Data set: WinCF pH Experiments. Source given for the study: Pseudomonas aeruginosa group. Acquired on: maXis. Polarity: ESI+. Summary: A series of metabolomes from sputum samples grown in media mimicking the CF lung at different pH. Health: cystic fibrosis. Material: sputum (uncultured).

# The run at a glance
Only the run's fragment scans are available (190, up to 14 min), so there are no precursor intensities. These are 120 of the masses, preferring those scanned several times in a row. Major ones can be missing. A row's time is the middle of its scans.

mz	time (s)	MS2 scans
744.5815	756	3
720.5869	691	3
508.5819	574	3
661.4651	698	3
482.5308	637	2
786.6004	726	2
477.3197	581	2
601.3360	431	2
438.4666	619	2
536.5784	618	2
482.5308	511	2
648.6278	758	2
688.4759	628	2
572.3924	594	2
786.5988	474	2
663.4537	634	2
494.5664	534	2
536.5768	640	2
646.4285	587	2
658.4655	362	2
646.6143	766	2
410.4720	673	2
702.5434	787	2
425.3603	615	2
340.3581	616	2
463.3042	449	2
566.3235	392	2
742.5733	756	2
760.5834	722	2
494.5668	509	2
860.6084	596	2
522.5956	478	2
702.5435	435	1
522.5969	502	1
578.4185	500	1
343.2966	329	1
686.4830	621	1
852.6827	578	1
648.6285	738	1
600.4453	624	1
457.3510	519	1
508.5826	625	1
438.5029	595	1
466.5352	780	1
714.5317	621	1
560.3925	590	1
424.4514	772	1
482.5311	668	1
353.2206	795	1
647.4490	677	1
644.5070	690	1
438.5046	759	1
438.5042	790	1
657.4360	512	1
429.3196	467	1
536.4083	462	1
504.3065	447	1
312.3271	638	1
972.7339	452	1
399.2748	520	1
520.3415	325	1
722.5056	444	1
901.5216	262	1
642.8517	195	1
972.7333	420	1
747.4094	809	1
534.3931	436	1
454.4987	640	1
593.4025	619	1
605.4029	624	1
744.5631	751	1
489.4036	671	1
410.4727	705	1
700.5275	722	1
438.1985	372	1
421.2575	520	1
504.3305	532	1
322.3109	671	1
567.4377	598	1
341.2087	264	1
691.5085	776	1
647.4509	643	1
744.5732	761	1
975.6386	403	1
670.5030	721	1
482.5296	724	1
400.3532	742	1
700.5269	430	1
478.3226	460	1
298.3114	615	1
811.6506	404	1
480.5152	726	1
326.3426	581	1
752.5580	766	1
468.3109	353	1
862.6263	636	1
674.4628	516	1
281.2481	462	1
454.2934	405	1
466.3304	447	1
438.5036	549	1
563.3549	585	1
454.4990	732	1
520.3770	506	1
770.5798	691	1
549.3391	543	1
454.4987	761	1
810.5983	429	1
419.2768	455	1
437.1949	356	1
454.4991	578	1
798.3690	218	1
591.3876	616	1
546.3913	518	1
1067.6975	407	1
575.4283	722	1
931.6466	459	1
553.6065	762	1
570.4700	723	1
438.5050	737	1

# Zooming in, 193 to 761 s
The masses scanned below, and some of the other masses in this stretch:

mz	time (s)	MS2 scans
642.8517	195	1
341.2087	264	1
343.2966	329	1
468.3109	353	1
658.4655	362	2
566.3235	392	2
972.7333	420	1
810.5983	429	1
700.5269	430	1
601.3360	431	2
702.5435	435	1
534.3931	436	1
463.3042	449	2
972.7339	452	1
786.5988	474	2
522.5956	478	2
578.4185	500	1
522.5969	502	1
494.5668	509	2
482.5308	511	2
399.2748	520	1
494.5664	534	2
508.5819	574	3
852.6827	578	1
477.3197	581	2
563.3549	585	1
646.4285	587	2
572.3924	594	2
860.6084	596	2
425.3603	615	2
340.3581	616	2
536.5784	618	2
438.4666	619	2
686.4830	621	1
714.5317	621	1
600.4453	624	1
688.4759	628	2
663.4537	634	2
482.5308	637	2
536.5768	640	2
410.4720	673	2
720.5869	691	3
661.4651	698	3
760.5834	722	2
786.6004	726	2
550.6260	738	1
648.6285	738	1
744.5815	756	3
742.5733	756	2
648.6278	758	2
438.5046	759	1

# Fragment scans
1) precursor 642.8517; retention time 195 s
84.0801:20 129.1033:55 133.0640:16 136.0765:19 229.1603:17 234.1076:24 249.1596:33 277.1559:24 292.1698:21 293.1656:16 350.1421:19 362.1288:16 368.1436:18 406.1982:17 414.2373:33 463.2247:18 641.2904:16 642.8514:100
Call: Low-mass fragments fit 136.0765 C8H10NO+, 84.0801 C5H10N+. Often a marker: 136.0765 (tyrosine immonium), 84.0801 (lysine or pipecolate immonium); isomers are possible.

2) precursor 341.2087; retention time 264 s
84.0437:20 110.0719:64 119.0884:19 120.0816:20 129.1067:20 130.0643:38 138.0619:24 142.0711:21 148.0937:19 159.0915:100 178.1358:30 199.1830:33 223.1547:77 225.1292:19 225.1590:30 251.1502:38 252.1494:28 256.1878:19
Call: Low-mass fragments fit 130.0643 C9H8N+, 120.0816 C8H10N+, 84.0437 C4H6NO+. Often a marker: 130.0643 (indole methylene), 120.0816 (phenylalanine immonium), 84.0437 (glutamate or glutamine fragment); isomers are possible.

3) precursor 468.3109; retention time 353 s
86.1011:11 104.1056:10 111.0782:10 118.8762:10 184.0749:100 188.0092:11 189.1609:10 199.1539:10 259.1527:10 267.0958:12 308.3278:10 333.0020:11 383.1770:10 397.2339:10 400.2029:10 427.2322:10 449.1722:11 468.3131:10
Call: Lipid: LPC 14:0 (C22H46NO7P, [M+H]+).
Peak assignments: 397.2339 C18H38O7P+ (loss of C4H9N) | 468.3131 C22H47NO7P+ (precursor)

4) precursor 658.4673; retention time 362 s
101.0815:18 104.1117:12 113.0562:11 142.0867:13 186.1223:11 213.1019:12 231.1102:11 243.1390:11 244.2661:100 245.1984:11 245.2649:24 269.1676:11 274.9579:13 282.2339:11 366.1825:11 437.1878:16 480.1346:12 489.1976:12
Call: Low-mass fragments fit 142.0867 C7H12NO2+, 101.0815 C3H9N4+.

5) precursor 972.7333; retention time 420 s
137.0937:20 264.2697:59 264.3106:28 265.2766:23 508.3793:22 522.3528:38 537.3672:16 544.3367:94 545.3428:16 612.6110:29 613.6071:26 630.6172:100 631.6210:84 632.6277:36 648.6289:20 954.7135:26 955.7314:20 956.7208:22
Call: Ion formula probably C54H102NO13+. A better scan would help confirm this.

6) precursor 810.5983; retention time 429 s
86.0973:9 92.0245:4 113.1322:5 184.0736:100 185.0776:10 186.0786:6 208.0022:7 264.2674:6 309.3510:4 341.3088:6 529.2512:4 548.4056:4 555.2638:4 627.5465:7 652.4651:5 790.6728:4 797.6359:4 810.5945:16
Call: Level 3: PC 38:4 | C46H84NO8P | [M+H]+. Only the total of carbons and double bonds is known.
Peak assignments: 86.0973 C5H12N+ | 113.1322 C8H17+ | 264.2674 C18H34N+ | 548.4056 C29H59NO6P+ | 652.4651 C37H67NO6P+ (loss of C9H18O2) | 810.5945 C46H85NO8P+ (precursor)

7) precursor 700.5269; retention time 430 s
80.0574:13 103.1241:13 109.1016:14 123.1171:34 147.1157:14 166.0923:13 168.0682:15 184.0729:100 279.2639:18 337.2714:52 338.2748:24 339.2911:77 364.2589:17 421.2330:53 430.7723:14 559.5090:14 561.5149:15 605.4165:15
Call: Ion formula probably C39H75NO7P+. (p = 0.57).
Peak assignments: 109.1016 C8H13+ | 123.1171 C9H15+ | 147.1157 C11H15+ | 337.2714 C21H37O3+ | 364.2589 C18H39NO4P+ | 421.2330 C20H38O7P+ | 559.5090 C37H67O3+ (loss of C2H8NO4P)

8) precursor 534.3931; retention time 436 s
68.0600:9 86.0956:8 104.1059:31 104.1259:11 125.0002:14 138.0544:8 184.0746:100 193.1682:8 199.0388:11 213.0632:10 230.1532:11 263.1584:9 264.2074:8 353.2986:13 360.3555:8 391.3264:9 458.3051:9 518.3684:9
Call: Ion formula probably C28H57NO6P+. (p = 0.64).
Peak assignments: 86.0956 C5H12N+ | 104.1059 C5H14NO+ | 125.0002 C2H6O4P+ | 138.0544 C7H8NO2+ | 230.1532 C15H20NO+

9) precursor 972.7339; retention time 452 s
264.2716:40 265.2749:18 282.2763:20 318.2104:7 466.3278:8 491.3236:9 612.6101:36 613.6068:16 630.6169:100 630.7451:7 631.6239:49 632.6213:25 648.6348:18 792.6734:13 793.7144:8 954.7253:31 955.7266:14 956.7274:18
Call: Ion C54H102NO13+, likely [M+H]+ of C54H101NO13; structure open. (p = 0.94).
Peak assignments: 612.6101 C42H78NO+ | 630.6169 C42H80NO2+ | 792.6734 C48H90NO7+ (loss of C6H12O6) | 954.7253 C54H100NO12+ (loss of H2O)

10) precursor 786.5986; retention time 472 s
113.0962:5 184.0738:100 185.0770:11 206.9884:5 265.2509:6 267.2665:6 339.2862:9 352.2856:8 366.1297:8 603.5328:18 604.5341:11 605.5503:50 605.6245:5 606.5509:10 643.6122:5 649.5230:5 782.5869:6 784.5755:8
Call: phosphatidylcholine; PC 36:2; C44H84NO8P; [M+H]+. Only the total of carbons and double bonds is known.
Peak assignments: 113.0962 C7H13O+ | 265.2509 C18H33O+ | 267.2665 C18H35O+ | 352.2856 C21H38NO3+ | 603.5328 C39H71O4+ (loss of C5H14NO4P) | 605.5503 C39H73O4+ (loss of C5H12NO4P) | 605.6245 C41H81O2+ (loss of C3H4NO6P)

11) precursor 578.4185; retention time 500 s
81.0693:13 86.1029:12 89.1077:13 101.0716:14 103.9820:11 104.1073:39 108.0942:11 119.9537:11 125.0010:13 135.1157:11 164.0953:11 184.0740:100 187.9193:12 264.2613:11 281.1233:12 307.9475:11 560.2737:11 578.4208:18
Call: Level 3: LPC 22:1 | C30H60NO7P | [M+H]+.
Peak assignments: 81.0693 C6H9+ | 104.1073 C5H14NO+ | 135.1157 C10H15+ | 578.4208 C30H61NO7P+ (precursor)

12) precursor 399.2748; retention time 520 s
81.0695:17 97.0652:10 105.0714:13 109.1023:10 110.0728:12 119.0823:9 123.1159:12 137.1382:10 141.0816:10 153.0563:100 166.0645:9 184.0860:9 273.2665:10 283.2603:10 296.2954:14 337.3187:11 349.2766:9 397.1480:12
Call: Ion formula probably C22H39O6+. Some main peaks are unassigned, so the spectrum may be mixed.

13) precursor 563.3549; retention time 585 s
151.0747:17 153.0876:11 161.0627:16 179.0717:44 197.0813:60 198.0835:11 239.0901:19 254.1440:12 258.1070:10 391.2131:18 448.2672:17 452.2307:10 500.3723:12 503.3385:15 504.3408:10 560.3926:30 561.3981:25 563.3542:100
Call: Ion formula probably C30H52NaO8+. A better scan would help confirm this.

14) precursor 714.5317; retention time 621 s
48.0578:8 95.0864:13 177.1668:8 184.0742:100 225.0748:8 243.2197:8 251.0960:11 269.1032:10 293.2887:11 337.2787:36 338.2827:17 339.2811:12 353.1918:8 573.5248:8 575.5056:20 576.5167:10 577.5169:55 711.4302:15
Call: Low-mass fragments fit 95.0864 C7H11+.

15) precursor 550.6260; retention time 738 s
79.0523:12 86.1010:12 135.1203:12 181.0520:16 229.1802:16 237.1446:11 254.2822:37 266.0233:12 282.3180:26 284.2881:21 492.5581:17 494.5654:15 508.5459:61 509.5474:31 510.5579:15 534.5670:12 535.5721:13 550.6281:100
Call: Ion formula probably C38H80N+. A better scan would help confirm this. Some main peaks are unassigned, so the spectrum may be mixed.

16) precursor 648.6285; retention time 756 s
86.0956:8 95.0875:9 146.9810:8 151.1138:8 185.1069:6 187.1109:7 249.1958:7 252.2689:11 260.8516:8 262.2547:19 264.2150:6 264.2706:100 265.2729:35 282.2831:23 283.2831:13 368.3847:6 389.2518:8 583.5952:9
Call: The ion is C42H82NO3+. A better scan would help confirm this.

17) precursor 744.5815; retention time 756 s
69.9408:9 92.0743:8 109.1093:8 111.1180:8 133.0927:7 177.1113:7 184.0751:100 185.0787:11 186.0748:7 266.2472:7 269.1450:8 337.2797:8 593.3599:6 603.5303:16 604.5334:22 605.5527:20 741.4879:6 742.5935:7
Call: A weak lead: PC O-34:3, C42H80NO7P, [M+H]+. What was isolated is the M+2 isotope of that ion. (p = 0.69)

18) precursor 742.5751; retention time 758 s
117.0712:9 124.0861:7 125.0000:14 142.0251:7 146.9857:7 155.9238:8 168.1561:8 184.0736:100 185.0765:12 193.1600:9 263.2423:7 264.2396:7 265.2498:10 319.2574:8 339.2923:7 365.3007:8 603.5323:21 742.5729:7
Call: Ion C42H81NO7P+, likely [M+H]+ of C42H80NO7P; structure open. (p = 0.87).
Peak assignments: 125.0000 C2H6O4P+ | 142.0251 C2H9NO4P+ | 603.5323 C39H71O4+ (loss of C3H10NO3P) | 742.5729 C42H81NO7P+ (precursor)

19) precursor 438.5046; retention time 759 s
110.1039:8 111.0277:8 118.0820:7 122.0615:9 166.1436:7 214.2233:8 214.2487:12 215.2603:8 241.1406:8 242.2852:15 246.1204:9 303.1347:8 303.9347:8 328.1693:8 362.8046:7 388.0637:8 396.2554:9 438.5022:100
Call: Ion formula probably C30H64N+.

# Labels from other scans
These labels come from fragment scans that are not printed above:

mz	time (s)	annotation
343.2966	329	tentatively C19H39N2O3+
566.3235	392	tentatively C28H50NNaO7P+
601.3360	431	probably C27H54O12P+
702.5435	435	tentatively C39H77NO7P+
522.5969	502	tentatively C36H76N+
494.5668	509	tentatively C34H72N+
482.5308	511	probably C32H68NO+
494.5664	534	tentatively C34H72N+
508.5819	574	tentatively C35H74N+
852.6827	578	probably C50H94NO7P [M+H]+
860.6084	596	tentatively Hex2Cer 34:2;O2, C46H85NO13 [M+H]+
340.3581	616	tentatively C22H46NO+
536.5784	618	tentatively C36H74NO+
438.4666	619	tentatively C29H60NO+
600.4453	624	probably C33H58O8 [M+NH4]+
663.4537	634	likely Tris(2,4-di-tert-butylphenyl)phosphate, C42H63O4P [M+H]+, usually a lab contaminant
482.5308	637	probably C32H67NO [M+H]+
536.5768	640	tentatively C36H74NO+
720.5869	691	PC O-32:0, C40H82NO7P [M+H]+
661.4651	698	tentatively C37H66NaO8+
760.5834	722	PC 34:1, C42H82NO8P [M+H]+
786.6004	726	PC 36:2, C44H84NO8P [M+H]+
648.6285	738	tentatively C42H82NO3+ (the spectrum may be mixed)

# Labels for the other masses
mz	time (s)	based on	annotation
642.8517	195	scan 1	unassigned
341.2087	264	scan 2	unassigned
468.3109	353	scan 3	LPC 14:0, C22H46NO7P [M+H]+
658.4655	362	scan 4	unassigned
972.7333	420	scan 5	tentatively C54H102NO13+
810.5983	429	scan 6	PC 38:4, C46H84NO8P [M+H]+
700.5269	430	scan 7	tentatively C39H75NO7P+
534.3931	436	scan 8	tentatively C28H57NO6P+
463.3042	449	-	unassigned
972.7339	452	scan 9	probably C54H101NO13 [M+H]+
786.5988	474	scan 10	PC 36:2, C44H84NO8P [M+H]+
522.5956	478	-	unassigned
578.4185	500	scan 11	LPC 22:1, C30H60NO7P [M+H]+
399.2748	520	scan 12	tentatively C22H39O6+ (the spectrum may be mixed)
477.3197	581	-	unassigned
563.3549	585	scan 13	tentatively C30H52NaO8+
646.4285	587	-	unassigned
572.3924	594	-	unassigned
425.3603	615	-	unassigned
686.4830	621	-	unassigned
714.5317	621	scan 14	unassigned
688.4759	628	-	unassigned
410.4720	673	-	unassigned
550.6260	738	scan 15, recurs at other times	tentatively C38H80N+ (the spectrum may be mixed) (perhaps background, or a peak's tail)
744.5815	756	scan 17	perhaps an isotope peak of C42H81NO7P+
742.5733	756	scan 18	probably C42H80NO7P [M+H]+
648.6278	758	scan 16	probably C42H82NO3+
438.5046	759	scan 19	tentatively C30H64N+